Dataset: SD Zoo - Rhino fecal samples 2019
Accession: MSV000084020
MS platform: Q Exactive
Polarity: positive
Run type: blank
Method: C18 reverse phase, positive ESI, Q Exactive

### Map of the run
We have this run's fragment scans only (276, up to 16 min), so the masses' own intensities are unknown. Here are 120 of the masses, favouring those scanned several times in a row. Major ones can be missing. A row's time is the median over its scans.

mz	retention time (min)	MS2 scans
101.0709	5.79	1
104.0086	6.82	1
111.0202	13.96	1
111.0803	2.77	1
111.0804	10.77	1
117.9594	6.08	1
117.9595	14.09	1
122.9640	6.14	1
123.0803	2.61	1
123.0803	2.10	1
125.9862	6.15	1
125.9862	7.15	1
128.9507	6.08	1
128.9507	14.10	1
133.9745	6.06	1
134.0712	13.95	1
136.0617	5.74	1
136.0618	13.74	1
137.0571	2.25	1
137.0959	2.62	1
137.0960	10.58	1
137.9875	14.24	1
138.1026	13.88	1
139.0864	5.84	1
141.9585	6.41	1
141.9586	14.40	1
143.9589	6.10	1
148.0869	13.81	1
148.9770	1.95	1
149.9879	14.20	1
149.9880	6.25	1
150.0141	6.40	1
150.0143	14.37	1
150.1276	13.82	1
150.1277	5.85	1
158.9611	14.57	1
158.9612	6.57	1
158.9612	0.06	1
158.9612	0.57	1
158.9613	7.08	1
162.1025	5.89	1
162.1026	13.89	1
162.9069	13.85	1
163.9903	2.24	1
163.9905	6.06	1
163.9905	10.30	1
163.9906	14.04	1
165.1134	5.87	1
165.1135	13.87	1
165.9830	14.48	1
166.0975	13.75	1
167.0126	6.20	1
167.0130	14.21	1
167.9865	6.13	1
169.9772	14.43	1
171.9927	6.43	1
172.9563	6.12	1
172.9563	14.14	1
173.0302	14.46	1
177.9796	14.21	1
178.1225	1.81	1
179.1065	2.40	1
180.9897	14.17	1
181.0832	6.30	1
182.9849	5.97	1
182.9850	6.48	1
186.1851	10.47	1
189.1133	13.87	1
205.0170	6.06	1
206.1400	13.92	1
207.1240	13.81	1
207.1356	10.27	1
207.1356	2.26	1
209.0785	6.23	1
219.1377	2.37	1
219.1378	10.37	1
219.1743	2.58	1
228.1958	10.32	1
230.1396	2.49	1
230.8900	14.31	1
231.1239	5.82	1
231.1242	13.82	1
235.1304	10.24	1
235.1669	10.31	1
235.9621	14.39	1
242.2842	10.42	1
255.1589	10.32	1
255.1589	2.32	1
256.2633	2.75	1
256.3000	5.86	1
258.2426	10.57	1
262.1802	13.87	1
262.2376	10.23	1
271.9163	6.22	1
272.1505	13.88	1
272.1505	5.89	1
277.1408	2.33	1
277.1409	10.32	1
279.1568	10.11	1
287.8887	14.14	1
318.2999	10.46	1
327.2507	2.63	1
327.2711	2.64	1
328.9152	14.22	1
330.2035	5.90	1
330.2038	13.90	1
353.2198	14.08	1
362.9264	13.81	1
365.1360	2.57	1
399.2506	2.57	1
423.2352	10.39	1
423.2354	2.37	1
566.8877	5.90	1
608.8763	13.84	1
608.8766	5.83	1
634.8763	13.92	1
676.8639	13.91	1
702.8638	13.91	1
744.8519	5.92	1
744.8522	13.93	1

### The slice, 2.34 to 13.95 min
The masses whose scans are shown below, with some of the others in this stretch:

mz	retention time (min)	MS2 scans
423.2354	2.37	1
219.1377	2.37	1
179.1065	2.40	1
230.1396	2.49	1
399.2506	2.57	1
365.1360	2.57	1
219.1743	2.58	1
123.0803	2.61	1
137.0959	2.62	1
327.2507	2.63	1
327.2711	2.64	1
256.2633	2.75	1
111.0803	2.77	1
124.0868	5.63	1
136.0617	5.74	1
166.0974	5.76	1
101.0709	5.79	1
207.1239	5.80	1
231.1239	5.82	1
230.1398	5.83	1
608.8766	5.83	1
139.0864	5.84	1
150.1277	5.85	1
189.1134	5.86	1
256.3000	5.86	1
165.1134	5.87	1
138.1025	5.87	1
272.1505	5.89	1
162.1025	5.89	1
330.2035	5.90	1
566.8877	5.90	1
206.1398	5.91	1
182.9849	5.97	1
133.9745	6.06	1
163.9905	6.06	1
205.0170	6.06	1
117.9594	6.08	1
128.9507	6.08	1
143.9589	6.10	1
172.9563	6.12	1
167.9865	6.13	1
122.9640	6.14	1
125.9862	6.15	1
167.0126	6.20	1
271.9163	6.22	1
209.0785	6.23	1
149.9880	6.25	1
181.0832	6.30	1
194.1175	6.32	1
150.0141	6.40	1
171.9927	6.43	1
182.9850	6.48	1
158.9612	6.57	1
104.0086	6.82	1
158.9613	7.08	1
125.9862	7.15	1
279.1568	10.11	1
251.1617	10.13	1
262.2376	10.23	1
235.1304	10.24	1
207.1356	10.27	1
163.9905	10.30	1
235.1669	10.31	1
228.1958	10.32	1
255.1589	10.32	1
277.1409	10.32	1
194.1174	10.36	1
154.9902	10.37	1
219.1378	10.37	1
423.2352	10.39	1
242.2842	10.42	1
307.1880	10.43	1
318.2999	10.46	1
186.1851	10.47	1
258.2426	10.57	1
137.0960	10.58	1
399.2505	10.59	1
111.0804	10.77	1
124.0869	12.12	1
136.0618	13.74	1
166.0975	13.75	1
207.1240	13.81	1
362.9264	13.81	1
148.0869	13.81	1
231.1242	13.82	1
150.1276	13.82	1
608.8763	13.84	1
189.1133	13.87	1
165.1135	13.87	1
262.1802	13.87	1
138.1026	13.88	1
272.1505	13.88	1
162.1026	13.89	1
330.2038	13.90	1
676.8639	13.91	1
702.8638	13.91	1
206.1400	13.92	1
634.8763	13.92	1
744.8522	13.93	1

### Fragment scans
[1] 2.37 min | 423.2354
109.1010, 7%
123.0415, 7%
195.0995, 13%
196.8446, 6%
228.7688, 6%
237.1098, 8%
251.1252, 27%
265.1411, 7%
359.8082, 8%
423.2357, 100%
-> Ion formula C21H36NaO7+; adduct and structure open. Confidence 0.95.
Annotated peaks: 423.2357 C21H36NaO7+ precursor; 265.1411 C13H22NaO4+ loss of C8H14O3; 251.1252 C12H20NaO4+ loss of C9H16O3; 237.1098 C11H18NaO4+ loss of C10H18O3; 195.0995 C9H16NaO3+; 123.0415 C5H8NaO2+; 109.1010 C8H13+

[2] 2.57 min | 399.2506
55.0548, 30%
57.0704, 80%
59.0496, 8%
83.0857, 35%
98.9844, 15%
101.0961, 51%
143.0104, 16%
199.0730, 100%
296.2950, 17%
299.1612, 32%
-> [M+H]+ of C18H39O7P: Tri(butoxyethyl)phosphate, CCCCOCCOP(=O)(OCCOCCCC)OCCOCCCC, or an isomer much like it. Confidence 0.96. Likely class: Organic phosphoric acids and derivatives.
Annotated peaks: 299.1612 C12H28O6P+ loss of C6H12O; 199.0730 C6H16O5P+; 143.0104 C2H8O5P+; 101.0961 C6H13O+; 98.9844 H4O4P+; 83.0857 C6H11+; 59.0496 C3H7O+; 57.0704 C4H9+; 55.0548 C4H7+
Candidates for C18H39O7P [M+H]+, with the chance of each: Tri(butoxyethyl)phosphate, CCCCOCCOP(=O)(OCCOCCCC)OCCOCCCC (0.48); none of these (0.52)

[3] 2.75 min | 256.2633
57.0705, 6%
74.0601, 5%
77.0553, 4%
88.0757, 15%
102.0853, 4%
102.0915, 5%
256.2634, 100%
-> C16H34NO+; most likely C16H33NO as [M+H]+. No structure assigned. Confidence 0.94.
Annotated peaks: 256.2634 C16H34NO+ precursor; 102.0915 C5H12NO+ loss of C11H22; 88.0757 C4H10NO+ loss of C12H24; 74.0601 C3H8NO+ loss of C13H26; 57.0705 C4H9+ loss of C12H25NO
Candidates for C16H33NO [M+H]+, with the chance of each: Palmitamide, CCCCCCCCCCCCCCCC(N)=O (0.42); 4-Dodecylmorpholine, CCCCCCCCCCCCN1CCOCC1 (0.04); none of these (0.54)

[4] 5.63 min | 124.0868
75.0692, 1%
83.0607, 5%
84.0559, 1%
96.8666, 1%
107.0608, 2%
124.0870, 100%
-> Ion formula C6H10N3+; adduct and structure open. Confidence 1.00.
Annotated peaks: 124.0870 C6H10N3+ precursor; 107.0608 C6H7N2+ loss of NH3; 84.0559 C3H6N3+ loss of C3H4; 83.0607 C4H7N2+ loss of C2H3N

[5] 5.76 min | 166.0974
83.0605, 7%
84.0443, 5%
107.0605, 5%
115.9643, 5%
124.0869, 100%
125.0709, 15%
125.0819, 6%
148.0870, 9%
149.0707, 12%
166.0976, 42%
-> Ion formula C8H12N3O+; adduct and structure open. Confidence 0.99.
Annotated peaks: 166.0976 C8H12N3O+ precursor; 149.0707 C8H9N2O+ loss of NH3; 148.0870 C8H10N3+ loss of H2O; 125.0709 C6H9N2O+ loss of C2H3N; 124.0869 C6H10N3+ loss of C2H2O; 107.0605 C6H7N2+ loss of C2H5NO; 84.0443 C4H6NO+ loss of C4H6N2; 83.0605 C4H7N2+ loss of C4H5NO

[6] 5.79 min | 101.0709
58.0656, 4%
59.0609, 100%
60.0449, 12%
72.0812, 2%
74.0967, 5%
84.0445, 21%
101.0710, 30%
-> C4H9N2O+; most likely C4H8N2O as [M+H]+. No structure assigned. Confidence 0.81. Likely class: Carboxylic acids and derivatives.
Annotated peaks: 101.0710 C4H9N2O+ precursor; 84.0445 C4H6NO+ loss of NH3; 60.0449 C2H6NO+ loss of C2H3N; 59.0609 C2H7N2+ loss of C2H2O
Candidates for C4H8N2O [M+H]+, with the chance of each: N-(1-aminoethylidene)acetamide, CC(=O)N=C(C)N (0.17); N-(methyliminomethyl)acetamide, CN=CNC(C)=O (0.05); none of these (0.78)

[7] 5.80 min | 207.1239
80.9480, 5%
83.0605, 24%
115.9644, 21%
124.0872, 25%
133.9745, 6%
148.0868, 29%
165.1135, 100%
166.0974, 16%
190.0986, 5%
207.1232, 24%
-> Ion formula C10H15N4O+; adduct and structure open. Confidence 0.95.
Annotated peaks: 207.1232 C10H15N4O+ precursor; 166.0974 C8H12N3O+ loss of C2H3N; 165.1135 C8H13N4+ loss of C2H2O; 148.0868 C8H10N3+ loss of C2H5NO; 124.0872 C6H10N3+ loss of C4H5NO; 83.0605 C4H7N2+ loss of C6H8N2O

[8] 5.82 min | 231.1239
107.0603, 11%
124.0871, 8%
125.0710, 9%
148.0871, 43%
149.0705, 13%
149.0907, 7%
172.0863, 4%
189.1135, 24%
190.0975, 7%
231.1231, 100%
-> C12H15N4O+; most likely C12H14N4O as [M+H]+. No structure assigned. Confidence 0.86.
Annotated peaks: 231.1231 C12H15N4O+ precursor; 190.0975 C10H12N3O+ loss of C2H3N; 189.1135 C10H13N4+ loss of C2H2O; 172.0863 C10H10N3+ loss of C2H5NO; 149.0705 C8H9N2O+ loss of C4H6N2; 148.0871 C8H10N3+ loss of C4H5NO; 125.0710 C6H9N2O+ loss of C6H6N2; 124.0871 C6H10N3+ loss of C6H5NO; 107.0603 C6H7N2+ loss of C6H8N2O

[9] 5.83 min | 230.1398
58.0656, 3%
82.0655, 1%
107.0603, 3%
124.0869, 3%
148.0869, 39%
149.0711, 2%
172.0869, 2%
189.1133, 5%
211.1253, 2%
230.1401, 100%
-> C12H16N5+; most likely C12H15N5 as [M+H]+. No structure assigned. Confidence 0.92. Likely class: Diazines.
Annotated peaks: 230.1401 C12H16N5+ precursor; 189.1133 C10H13N4+ loss of C2H3N; 148.0869 C8H10N3+ loss of C4H6N2; 124.0869 C6H10N3+ loss of C6H6N2; 107.0603 C6H7N2+ loss of C6H9N3; 58.0656 C3H8N+ loss of C9H8N4
Candidates for C12H15N5 [M+H]+, with the chance of each: Cc1cc(Nc2nc(C)cc(C)n2)nc(C)n1 (in silico) (0.06); Cc1cc(C)nc(Nc2nc(C)cc(C)n2)n1 (0.05); Cc1cc(Nc2cc(C)nc(C)n2)nc(C)n1 (0.04); none of these (0.85)

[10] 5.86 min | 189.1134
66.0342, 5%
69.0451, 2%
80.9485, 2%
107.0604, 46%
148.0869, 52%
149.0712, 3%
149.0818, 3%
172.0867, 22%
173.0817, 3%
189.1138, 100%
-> Ion formula C10H13N4+; adduct and structure open. Possibly formed in the source. Confidence 0.99.
Annotated peaks: 189.1138 C10H13N4+ precursor; 173.0817 C9H9N4+ loss of CH4; 172.0867 C10H10N3+ loss of NH3; 149.0818 C7H9N4+ loss of C3H4; 148.0869 C8H10N3+ loss of C2H3N; 107.0604 C6H7N2+ loss of C4H6N2; 69.0451 C3H5N2+ loss of C7H8N2; 66.0342 C4H4N+ loss of C6H9N3

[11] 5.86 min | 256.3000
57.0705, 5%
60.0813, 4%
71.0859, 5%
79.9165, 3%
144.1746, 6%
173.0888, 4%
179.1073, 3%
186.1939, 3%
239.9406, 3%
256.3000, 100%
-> Ion formula C17H38N+; adduct and structure open. Confidence 0.99. Likely class: Organonitrogen compounds.
Annotated peaks: 256.3000 C17H38N+ precursor; 144.1746 C9H22N+ loss of C8H16; 71.0859 C5H11+ loss of C12H27N; 60.0813 C3H10N+ loss of C14H28; 57.0705 C4H9+ loss of C13H29N

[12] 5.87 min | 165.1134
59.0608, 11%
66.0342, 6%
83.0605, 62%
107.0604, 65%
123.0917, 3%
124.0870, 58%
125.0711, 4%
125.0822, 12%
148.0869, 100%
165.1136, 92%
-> Ion formula C8H13N4+; adduct and structure open. Confidence 1.00.
Annotated peaks: 165.1136 C8H13N4+ precursor; 148.0869 C8H10N3+ loss of NH3; 125.0822 C5H9N4+ loss of C3H4; 124.0870 C6H10N3+ loss of C2H3N; 107.0604 C6H7N2+ loss of C2H6N2; 83.0605 C4H7N2+ loss of C4H6N2; 66.0342 C4H4N+ loss of C4H9N3; 59.0608 C2H7N2+ loss of C6H6N2

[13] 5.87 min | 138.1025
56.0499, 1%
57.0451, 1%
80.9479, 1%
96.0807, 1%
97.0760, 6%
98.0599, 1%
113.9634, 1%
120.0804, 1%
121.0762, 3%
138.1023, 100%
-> Ion formula C7H12N3+; adduct and structure open. Confidence 1.00.
Annotated peaks: 138.1023 C7H12N3+ precursor; 121.0762 C7H9N2+ loss of NH3; 97.0760 C5H9N2+ loss of C2H3N; 96.0807 C6H10N+ loss of CH2N2; 57.0451 C2H5N2+ loss of C5H7N; 56.0499 C3H6N+ loss of C4H6N2

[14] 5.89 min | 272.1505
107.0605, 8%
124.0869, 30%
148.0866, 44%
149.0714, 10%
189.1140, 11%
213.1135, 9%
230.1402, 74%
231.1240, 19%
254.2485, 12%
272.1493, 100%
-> Ion formula C14H18N5O+; adduct and structure open. Another ion of the same compound would help confirm this. Confidence 0.98.
Annotated peaks: 272.1493 C14H18N5O+ precursor; 231.1240 C12H15N4O+ loss of C2H3N; 230.1402 C12H16N5+ loss of C2H2O; 213.1135 C12H13N4+ loss of C2H5NO; 189.1140 C10H13N4+ loss of C4H5NO; 149.0714 C8H9N2O+ loss of C6H9N3; 148.0866 C8H10N3+ loss of C6H8N2O; 124.0869 C6H10N3+ loss of C8H8N2O; 107.0605 C6H7N2+ loss of C8H11N3O

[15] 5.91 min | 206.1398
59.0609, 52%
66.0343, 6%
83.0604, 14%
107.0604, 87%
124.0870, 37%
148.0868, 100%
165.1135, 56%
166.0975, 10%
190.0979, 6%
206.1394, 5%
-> Ion formula C10H16N5+; adduct and structure open. Confidence 0.90.
Annotated peaks: 206.1394 C10H16N5+ precursor; 165.1135 C8H13N4+ loss of C2H3N; 148.0868 C8H10N3+ loss of C2H6N2; 124.0870 C6H10N3+ loss of C4H6N2; 107.0604 C6H7N2+ loss of C4H9N3; 83.0604 C4H7N2+ loss of C6H9N3; 66.0343 C4H4N+ loss of C6H12N4; 59.0609 C2H7N2+ loss of C8H9N3

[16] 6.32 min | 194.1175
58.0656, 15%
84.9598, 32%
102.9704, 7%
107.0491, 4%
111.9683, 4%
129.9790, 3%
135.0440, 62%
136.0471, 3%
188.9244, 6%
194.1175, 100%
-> Ion formula C11H16NO2+; adduct and structure open. Confidence 1.00.
Annotated peaks: 194.1175 C11H16NO2+ precursor; 135.0440 C8H7O2+ loss of C3H9N; 107.0491 C7H7O+ loss of C4H9NO; 58.0656 C3H8N+ loss of C8H8O2
Candidates for C11H16NO2 [M]+, with the chance of each: (4-carboxyphenyl)methyl-trimethylazanium, C[N+](C)(C)Cc1ccc(C(=O)O)cc1 (0.33); (3-carboxyphenyl)methyl-trimethylazanium, C[N+](C)(C)Cc1cccc(C(=O)O)c1 (0.05); none of these (0.62)

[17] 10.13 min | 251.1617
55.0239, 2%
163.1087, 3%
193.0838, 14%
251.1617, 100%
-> Ion formula C13H24NaO3+; adduct and structure open. Confidence 0.95.
Annotated peaks: 251.1617 C13H24NaO3+ precursor; 193.0838 C9H14NaO3+ loss of C4H10; 163.1087 C9H16NaO+ loss of C4H8O2
Candidates for C13H24O3 [M+Na]+, with the chance of each: menthyl lactate, CC1CCC(C(C)C)C(OC(=O)C(C)O)C1 (0.35); none of these (0.65)

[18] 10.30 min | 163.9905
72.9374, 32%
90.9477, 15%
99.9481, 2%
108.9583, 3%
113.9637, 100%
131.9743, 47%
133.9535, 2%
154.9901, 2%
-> Reads as inorganic or metal-containing ion. Confidence 0.80.

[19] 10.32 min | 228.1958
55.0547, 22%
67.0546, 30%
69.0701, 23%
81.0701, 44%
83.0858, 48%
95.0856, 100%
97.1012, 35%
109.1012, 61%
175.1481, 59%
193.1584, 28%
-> Ion formula C13H26NO2+; adduct and structure open. Confidence 1.00. Likely class: Fatty Acyls.
Annotated peaks: 193.1584 C13H21O+ loss of H2O + NH3; 175.1481 C13H19+ loss of 2 H2O + NH3; 109.1012 C8H13+ loss of C5H13NO2; 97.1012 C7H13+ loss of C6H13NO2; 95.0856 C7H11+ loss of C6H15NO2; 83.0858 C6H11+ loss of C7H15NO2; 81.0701 C6H9+ loss of C7H17NO2; 69.0701 C5H9+ loss of C8H17NO2; 67.0546 C5H7+ loss of C8H19NO2; 55.0547 C4H7+ loss of C9H19NO2

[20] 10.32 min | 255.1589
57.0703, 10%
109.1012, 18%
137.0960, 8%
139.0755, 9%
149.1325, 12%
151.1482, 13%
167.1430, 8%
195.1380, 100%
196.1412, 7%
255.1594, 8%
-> Ion formula C14H23O4+; adduct and structure open. Confidence 0.99.
Annotated peaks: 255.1594 C14H23O4+ precursor; 195.1380 C12H19O2+ loss of C2H4O2; 167.1430 C11H19O+ loss of C3H4O3; 151.1482 C11H19+ loss of C3H4O4; 149.1325 C11H17+ loss of C3H6O4; 139.0755 C8H11O2+ loss of C6H12O2; 137.0960 C9H13O+ loss of C5H10O3; 109.1012 C8H13+ loss of C6H10O4; 57.0703 C4H9+ loss of C10H14O4

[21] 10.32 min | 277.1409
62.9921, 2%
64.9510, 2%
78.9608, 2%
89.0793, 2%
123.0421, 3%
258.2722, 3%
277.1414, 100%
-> Ion formula C14H22NaO4+; adduct and structure open. Another ion of the same compound would help confirm this.

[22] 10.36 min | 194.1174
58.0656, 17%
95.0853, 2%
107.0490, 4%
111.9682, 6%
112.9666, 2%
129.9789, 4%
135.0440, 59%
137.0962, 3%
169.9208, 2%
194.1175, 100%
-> [M]+ of C11H16NO2; best candidate, uncertain: (4-carboxyphenyl)methyl-trimethylazanium, C[N+](C)(C)Cc1ccc(C(=O)O)cc1. Confidence 0.57.
Annotated peaks: 194.1175 C11H16NO2+ precursor; 137.0962 C9H13O+ loss of C2H3NO; 135.0440 C8H7O2+ loss of C3H9N; 107.0490 C7H7O+ loss of C4H9NO; 58.0656 C3H8N+ loss of C8H8O2
Candidates for C11H16NO2 [M]+, with the chance of each: (4-carboxyphenyl)methyl-trimethylazanium, C[N+](C)(C)Cc1ccc(C(=O)O)cc1 (0.57); (3-carboxyphenyl)methyl-trimethylazanium, C[N+](C)(C)Cc1cccc(C(=O)O)c1 (0.06); none of these (0.37)

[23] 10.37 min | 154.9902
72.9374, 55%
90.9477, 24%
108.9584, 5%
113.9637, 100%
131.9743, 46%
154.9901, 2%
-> Reads as inorganic or metal-containing ion. Confidence 0.80.

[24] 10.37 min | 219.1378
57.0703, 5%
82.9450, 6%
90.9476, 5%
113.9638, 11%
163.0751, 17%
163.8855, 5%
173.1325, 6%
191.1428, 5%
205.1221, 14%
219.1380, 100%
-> Ion formula C14H19O2+; adduct and structure open. Confidence 0.99.
Annotated peaks: 219.1380 C14H19O2+ precursor; 205.1221 C13H17O2+ loss of CH2; 191.1428 C13H19O+ loss of CO; 173.1325 C13H17+ loss of CH2O2; 163.0751 C10H11O2+ loss of C4H8; 57.0703 C4H9+ loss of C10H10O2

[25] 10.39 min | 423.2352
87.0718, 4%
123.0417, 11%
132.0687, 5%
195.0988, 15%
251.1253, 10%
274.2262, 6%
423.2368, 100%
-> Best ion formula, uncertain: C21H36NaO7+. Confidence 0.74.
Annotated peaks: 423.2368 C21H36NaO7+ precursor; 251.1253 C12H20NaO4+ loss of C9H16O3; 195.0988 C9H16NaO3+; 123.0417 C5H8NaO2+

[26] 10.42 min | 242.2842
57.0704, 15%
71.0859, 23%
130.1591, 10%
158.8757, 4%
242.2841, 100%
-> Ion formula C16H36N+; adduct and structure open. Confidence 1.00. Likely class: Organonitrogen compounds.
Annotated peaks: 242.2841 C16H36N+ precursor; 130.1591 C8H20N+ loss of C8H16; 71.0859 C5H11+ loss of C11H25N; 57.0704 C4H9+ loss of C12H27N

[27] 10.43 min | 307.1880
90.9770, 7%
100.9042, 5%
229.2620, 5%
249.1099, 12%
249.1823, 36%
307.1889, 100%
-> Best ion formula, uncertain: C16H28NaO4+. Confidence 0.89.
Annotated peaks: 307.1889 C16H28NaO4+ precursor; 249.1823 C14H26NaO2+ loss of C2H2O2; 249.1099 C12H18NaO4+ loss of C4H10

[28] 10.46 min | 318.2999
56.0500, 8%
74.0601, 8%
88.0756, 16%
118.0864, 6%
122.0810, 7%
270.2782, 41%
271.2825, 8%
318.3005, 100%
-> [M+H]+ of C18H39NO3; a weak lead is N,N-bis(2-hydroxyethyl)tetradecan-1-amine oxide, CCCCCCCCCCCCCC[N+]([O-])(CCO)CCO or something close to it. Confidence 0.68. Likely class: Organonitrogen compounds.
Annotated peaks: 318.3005 C18H40NO3+ precursor; 270.2782 C17H36NO+ loss of CH4O2; 122.0810 C4H12NO3+ loss of C14H28; 118.0864 C5H12NO2+; 88.0756 C4H10NO+; 74.0601 C3H8NO+; 56.0500 C3H6N+

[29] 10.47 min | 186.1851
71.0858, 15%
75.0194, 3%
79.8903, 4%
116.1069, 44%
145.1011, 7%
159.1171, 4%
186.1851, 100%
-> C11H24NO+; most likely C11H23NO as [M+H]+. No structure assigned. Confidence 0.99.
Annotated peaks: 186.1851 C11H24NO+ precursor; 116.1069 C6H14NO+ loss of C5H10; 71.0858 C5H11+ loss of C6H13NO
Candidates for C11H23NO [M+H]+, with the chance of each: CCC(C)CNC(=O)C(C)C(C)C (in silico) (0.15); 3-methyl-N-(2-methylbutyl)pentanamide, CCC(C)CNC(=O)CC(C)CC (0.06); N-[(2S)-2-methylbutyl]hexanamide, CCCCCC(=O)NCC(C)CC (0.04); none of these (0.75)

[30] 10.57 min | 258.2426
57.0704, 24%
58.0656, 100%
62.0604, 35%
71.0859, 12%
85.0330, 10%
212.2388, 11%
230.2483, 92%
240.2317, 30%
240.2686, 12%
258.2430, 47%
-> C15H32NO2+; most likely C15H31NO2 as [M+H]+. No structure assigned. Confidence 0.89.
Annotated peaks: 258.2430 C15H32NO2+ precursor; 240.2317 C15H30NO+ loss of H2O; 230.2483 C14H32NO+ loss of CO; 71.0859 C5H11+ loss of C10H21NO2; 62.0604 C2H8NO+ loss of C13H24O; 58.0656 C3H8N+; 57.0704 C4H9+
Candidates for C15H31NO2 [M+H]+, with the chance of each: CCCCCCCCCCCCN(C=O)CCO (in silico) (0.20); none of these (0.80)

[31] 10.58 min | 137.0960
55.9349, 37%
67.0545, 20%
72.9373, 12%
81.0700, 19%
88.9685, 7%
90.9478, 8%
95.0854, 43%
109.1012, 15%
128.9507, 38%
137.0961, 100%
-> Ion formula C9H13O+; adduct and structure open. Confidence 1.00.
Annotated peaks: 137.0961 C9H13O+ precursor; 109.1012 C8H13+ loss of CO; 95.0854 C7H11+ loss of C2H2O; 81.0700 C6H9+ loss of C3H4O; 67.0545 C5H7+ loss of C4H6O

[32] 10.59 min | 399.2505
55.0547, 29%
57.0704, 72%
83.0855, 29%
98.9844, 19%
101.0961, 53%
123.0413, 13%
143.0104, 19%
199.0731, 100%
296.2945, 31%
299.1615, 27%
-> [M+H]+ of C18H39O7P; best candidate, uncertain: Tri(butoxyethyl)phosphate, CCCCOCCOP(=O)(OCCOCCCC)OCCOCCCC. Confidence 0.61. Likely class: Organic phosphoric acids and derivatives.
Annotated peaks: 299.1615 C12H28O6P+ loss of C6H12O; 199.0731 C6H16O5P+; 143.0104 C2H8O5P+; 101.0961 C6H13O+; 98.9844 H4O4P+; 83.0855 C6H11+; 57.0704 C4H9+; 55.0547 C4H7+
Candidates for C18H39O7P [M+H]+, with the chance of each: Tri(butoxyethyl)phosphate, CCCCOCCOP(=O)(OCCOCCCC)OCCOCCCC (0.61); none of these (0.39)

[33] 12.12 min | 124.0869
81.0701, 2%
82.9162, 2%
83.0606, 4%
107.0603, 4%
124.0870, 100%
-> Ion formula C6H10N3+; adduct and structure open. Confidence 1.00.
Annotated peaks: 124.0870 C6H10N3+ precursor; 107.0603 C6H7N2+ loss of NH3; 83.0606 C4H7N2+ loss of C2H3N

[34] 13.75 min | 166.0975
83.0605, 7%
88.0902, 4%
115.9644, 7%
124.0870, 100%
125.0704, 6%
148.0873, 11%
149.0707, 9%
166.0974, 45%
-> Ion formula C8H12N3O+; adduct and structure open. Confidence 1.00. Likely class: Organonitrogen compounds.
Annotated peaks: 166.0974 C8H12N3O+ precursor; 149.0707 C8H9N2O+ loss of NH3; 148.0873 C8H10N3+ loss of H2O; 125.0704 C6H9N2O+ loss of C2H3N; 124.0870 C6H10N3+ loss of C2H2O; 83.0605 C4H7N2+ loss of C4H5NO

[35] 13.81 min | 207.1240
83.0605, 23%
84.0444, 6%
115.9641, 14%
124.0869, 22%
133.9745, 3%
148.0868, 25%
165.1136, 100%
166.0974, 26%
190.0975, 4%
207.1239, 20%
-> Ion formula C10H15N4O+; adduct and structure open. Confidence 0.95.
Annotated peaks: 207.1239 C10H15N4O+ precursor; 166.0974 C8H12N3O+ loss of C2H3N; 165.1136 C8H13N4+ loss of C2H2O; 148.0868 C8H10N3+ loss of C2H5NO; 124.0869 C6H10N3+ loss of C4H5NO; 84.0444 C4H6NO+ loss of C6H9N3; 83.0605 C4H7N2+ loss of C6H8N2O

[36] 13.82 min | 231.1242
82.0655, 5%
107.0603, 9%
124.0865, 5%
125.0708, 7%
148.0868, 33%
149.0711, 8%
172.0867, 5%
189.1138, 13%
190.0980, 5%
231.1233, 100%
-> C12H15N4O+; most likely C12H14N4O as [M+H]+. No structure assigned. Confidence 0.87.
Annotated peaks: 231.1233 C12H15N4O+ precursor; 190.0980 C10H12N3O+ loss of C2H3N; 189.1138 C10H13N4+ loss of C2H2O; 172.0867 C10H10N3+ loss of C2H5NO; 149.0711 C8H9N2O+ loss of C4H6N2; 148.0868 C8H10N3+ loss of C4H5NO; 125.0708 C6H9N2O+ loss of C6H6N2; 124.0865 C6H10N3+ loss of C6H5NO; 107.0603 C6H7N2+ loss of C6H8N2O; 82.0655 C5H8N+ loss of C7H7N3O

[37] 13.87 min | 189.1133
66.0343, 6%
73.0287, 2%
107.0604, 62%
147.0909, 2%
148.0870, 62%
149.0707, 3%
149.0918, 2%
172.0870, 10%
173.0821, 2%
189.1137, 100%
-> Ion formula C10H13N4+; adduct and structure open. Confidence 0.99.
Annotated peaks: 189.1137 C10H13N4+ precursor; 172.0870 C10H10N3+ loss of NH3; 148.0870 C8H10N3+ loss of C2H3N; 107.0604 C6H7N2+ loss of C4H6N2; 66.0343 C4H4N+ loss of C6H9N3

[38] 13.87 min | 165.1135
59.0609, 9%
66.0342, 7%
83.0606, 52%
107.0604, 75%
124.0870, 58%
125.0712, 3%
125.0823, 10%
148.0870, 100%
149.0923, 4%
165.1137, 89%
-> Ion formula C8H13N4+; adduct and structure open. Confidence 1.00.
Annotated peaks: 165.1137 C8H13N4+ precursor; 148.0870 C8H10N3+ loss of NH3; 125.0823 C5H9N4+ loss of C3H4; 124.0870 C6H10N3+ loss of C2H3N; 107.0604 C6H7N2+ loss of C2H6N2; 83.0606 C4H7N2+ loss of C4H6N2; 66.0342 C4H4N+ loss of C4H9N3; 59.0609 C2H7N2+ loss of C6H6N2

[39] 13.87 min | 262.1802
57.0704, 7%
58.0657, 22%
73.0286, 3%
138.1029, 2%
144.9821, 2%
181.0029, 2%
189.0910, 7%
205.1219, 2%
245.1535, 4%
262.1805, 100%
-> Ion formula C16H24NO2+; adduct and structure open. Confidence 1.00.
Annotated peaks: 262.1805 C16H24NO2+ precursor; 245.1535 C16H21O2+ loss of NH3; 205.1219 C13H17O2+ loss of C3H7N; 189.0910 C12H13O2+ loss of C4H11N; 73.0286 C3H5O2+ loss of C13H19N; 58.0657 C3H8N+; 57.0704 C4H9+

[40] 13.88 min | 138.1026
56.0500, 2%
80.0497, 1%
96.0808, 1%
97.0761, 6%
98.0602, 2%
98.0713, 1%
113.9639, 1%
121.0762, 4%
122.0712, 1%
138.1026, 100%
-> Ion formula C7H12N3+; adduct and structure open. Confidence 1.00.
Annotated peaks: 138.1026 C7H12N3+ precursor; 122.0712 C6H8N3+ loss of CH4; 121.0762 C7H9N2+ loss of NH3; 98.0713 C4H8N3+ loss of C3H4; 97.0761 C5H9N2+ loss of C2H3N; 96.0808 C6H10N+ loss of CH2N2; 80.0497 C5H6N+ loss of C2H6N2; 56.0500 C3H6N+ loss of C4H6N2

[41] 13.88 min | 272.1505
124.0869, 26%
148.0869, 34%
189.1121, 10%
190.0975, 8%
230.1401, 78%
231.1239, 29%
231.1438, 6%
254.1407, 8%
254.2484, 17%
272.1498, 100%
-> Ion formula C14H18N5O+; adduct and structure open. Another ion of the same compound would help confirm this. Confidence 0.98.
Annotated peaks: 272.1498 C14H18N5O+ precursor; 254.1407 C14H16N5+ loss of H2O; 231.1239 C12H15N4O+ loss of C2H3N; 230.1401 C12H16N5+ loss of C2H2O; 190.0975 C10H12N3O+ loss of C4H6N2; 148.0869 C8H10N3+ loss of C6H8N2O; 124.0869 C6H10N3+ loss of C8H8N2O

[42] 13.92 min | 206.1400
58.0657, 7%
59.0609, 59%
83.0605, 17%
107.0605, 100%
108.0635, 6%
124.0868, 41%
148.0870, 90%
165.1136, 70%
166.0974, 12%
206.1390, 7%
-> Ion formula C10H16N5+; adduct and structure open. Confidence 0.90.
Annotated peaks: 206.1390 C10H16N5+ precursor; 165.1136 C8H13N4+ loss of C2H3N; 148.0870 C8H10N3+ loss of C2H6N2; 124.0868 C6H10N3+ loss of C4H6N2; 107.0605 C6H7N2+ loss of C4H9N3; 83.0605 C4H7N2+ loss of C6H9N3; 59.0609 C2H7N2+ loss of C8H9N3; 58.0657 C3H8N+ loss of C7H8N4

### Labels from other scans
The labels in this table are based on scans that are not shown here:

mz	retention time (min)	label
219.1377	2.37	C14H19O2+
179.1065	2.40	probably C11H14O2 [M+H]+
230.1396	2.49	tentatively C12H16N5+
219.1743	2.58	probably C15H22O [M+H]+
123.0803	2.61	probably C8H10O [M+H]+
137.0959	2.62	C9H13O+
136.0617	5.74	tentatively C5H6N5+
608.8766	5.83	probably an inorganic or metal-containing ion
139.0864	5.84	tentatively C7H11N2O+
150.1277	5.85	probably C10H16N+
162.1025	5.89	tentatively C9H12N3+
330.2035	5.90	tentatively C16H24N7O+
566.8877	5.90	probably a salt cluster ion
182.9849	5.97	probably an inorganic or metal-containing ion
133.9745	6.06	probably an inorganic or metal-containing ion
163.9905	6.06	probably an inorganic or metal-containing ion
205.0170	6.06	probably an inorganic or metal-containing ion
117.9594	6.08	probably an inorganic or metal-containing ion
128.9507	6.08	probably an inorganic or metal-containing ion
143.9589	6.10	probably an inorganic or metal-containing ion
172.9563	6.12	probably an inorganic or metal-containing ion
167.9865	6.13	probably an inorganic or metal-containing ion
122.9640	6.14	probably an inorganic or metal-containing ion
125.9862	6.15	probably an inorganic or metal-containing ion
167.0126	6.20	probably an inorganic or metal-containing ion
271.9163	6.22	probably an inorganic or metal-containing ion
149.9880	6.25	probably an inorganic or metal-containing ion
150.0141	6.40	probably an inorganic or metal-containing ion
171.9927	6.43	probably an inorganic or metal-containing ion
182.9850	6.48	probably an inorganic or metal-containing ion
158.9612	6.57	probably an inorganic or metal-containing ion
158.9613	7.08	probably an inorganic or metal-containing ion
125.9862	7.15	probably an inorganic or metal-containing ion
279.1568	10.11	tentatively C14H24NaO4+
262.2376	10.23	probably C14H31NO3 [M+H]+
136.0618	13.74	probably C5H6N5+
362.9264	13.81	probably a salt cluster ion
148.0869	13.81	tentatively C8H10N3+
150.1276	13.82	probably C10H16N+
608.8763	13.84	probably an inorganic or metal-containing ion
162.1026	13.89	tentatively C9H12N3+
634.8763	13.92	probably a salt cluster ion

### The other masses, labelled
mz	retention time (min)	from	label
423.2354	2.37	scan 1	C21H36NaO7+
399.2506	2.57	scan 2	Tri(butoxyethyl)phosphate or an isomer, C18H39O7P [M+H]+, usually a lab contaminant
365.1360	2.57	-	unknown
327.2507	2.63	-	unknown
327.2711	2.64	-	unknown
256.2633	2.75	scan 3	probably C16H33NO [M+H]+
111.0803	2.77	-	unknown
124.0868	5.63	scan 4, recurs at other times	C6H10N3+ (perhaps background, or a peak's tail)
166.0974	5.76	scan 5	C8H12N3O+
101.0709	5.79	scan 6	probably C4H8N2O [M+H]+
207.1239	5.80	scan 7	C10H15N4O+
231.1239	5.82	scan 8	probably C12H14N4O [M+H]+
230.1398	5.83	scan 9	probably C12H15N5 [M+H]+
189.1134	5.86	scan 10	C10H13N4+
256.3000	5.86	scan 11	C17H38N+
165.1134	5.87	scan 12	C8H13N4+
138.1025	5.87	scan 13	C7H12N3+
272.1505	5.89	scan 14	probably C14H18N5O+
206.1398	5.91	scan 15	C10H16N5+
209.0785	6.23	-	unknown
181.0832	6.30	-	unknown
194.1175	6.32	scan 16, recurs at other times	C11H16NO2+ (perhaps background, or a peak's tail)
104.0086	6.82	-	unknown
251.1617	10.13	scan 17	C13H24NaO3+
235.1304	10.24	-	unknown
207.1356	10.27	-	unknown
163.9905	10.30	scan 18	probably an inorganic or metal-containing ion
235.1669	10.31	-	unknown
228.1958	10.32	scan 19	C13H26NO2+
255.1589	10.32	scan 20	C14H23O4+
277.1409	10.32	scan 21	probably C14H22NaO4+
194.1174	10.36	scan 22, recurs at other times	tentatively (4-carboxyphenyl)methyl-trimethylazanium, C11H16NO2 [M]+, usually a lab contaminant (perhaps background, or a peak's tail)
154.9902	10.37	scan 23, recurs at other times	probably an inorganic or metal-containing ion (perhaps background, or a peak's tail)
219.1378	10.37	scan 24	C14H19O2+
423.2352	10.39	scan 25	tentatively C21H36NaO7+
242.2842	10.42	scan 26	C16H36N+
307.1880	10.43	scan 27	tentatively C16H28NaO4+
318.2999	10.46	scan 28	tentatively N,N-bis(2-hydroxyethyl)tetradecan-1-amine oxide or an isomer, C18H39NO3 [M+H]+, usually a lab contaminant
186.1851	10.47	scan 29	probably C11H23NO [M+H]+
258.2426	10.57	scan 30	probably C15H31NO2 [M+H]+
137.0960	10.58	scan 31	C9H13O+
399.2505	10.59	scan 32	tentatively Tri(butoxyethyl)phosphate, C18H39O7P [M+H]+, usually a lab contaminant
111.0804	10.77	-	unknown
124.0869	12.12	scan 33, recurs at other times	C6H10N3+ (perhaps background, or a peak's tail)
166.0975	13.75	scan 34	C8H12N3O+
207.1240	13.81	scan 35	C10H15N4O+
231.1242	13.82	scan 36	probably C12H14N4O [M+H]+
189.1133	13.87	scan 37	C10H13N4+
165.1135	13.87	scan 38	C8H13N4+
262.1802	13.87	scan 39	C16H24NO2+
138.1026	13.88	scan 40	C7H12N3+
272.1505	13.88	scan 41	probably C14H18N5O+
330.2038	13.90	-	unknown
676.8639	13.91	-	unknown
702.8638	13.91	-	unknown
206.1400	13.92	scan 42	C10H16N5+
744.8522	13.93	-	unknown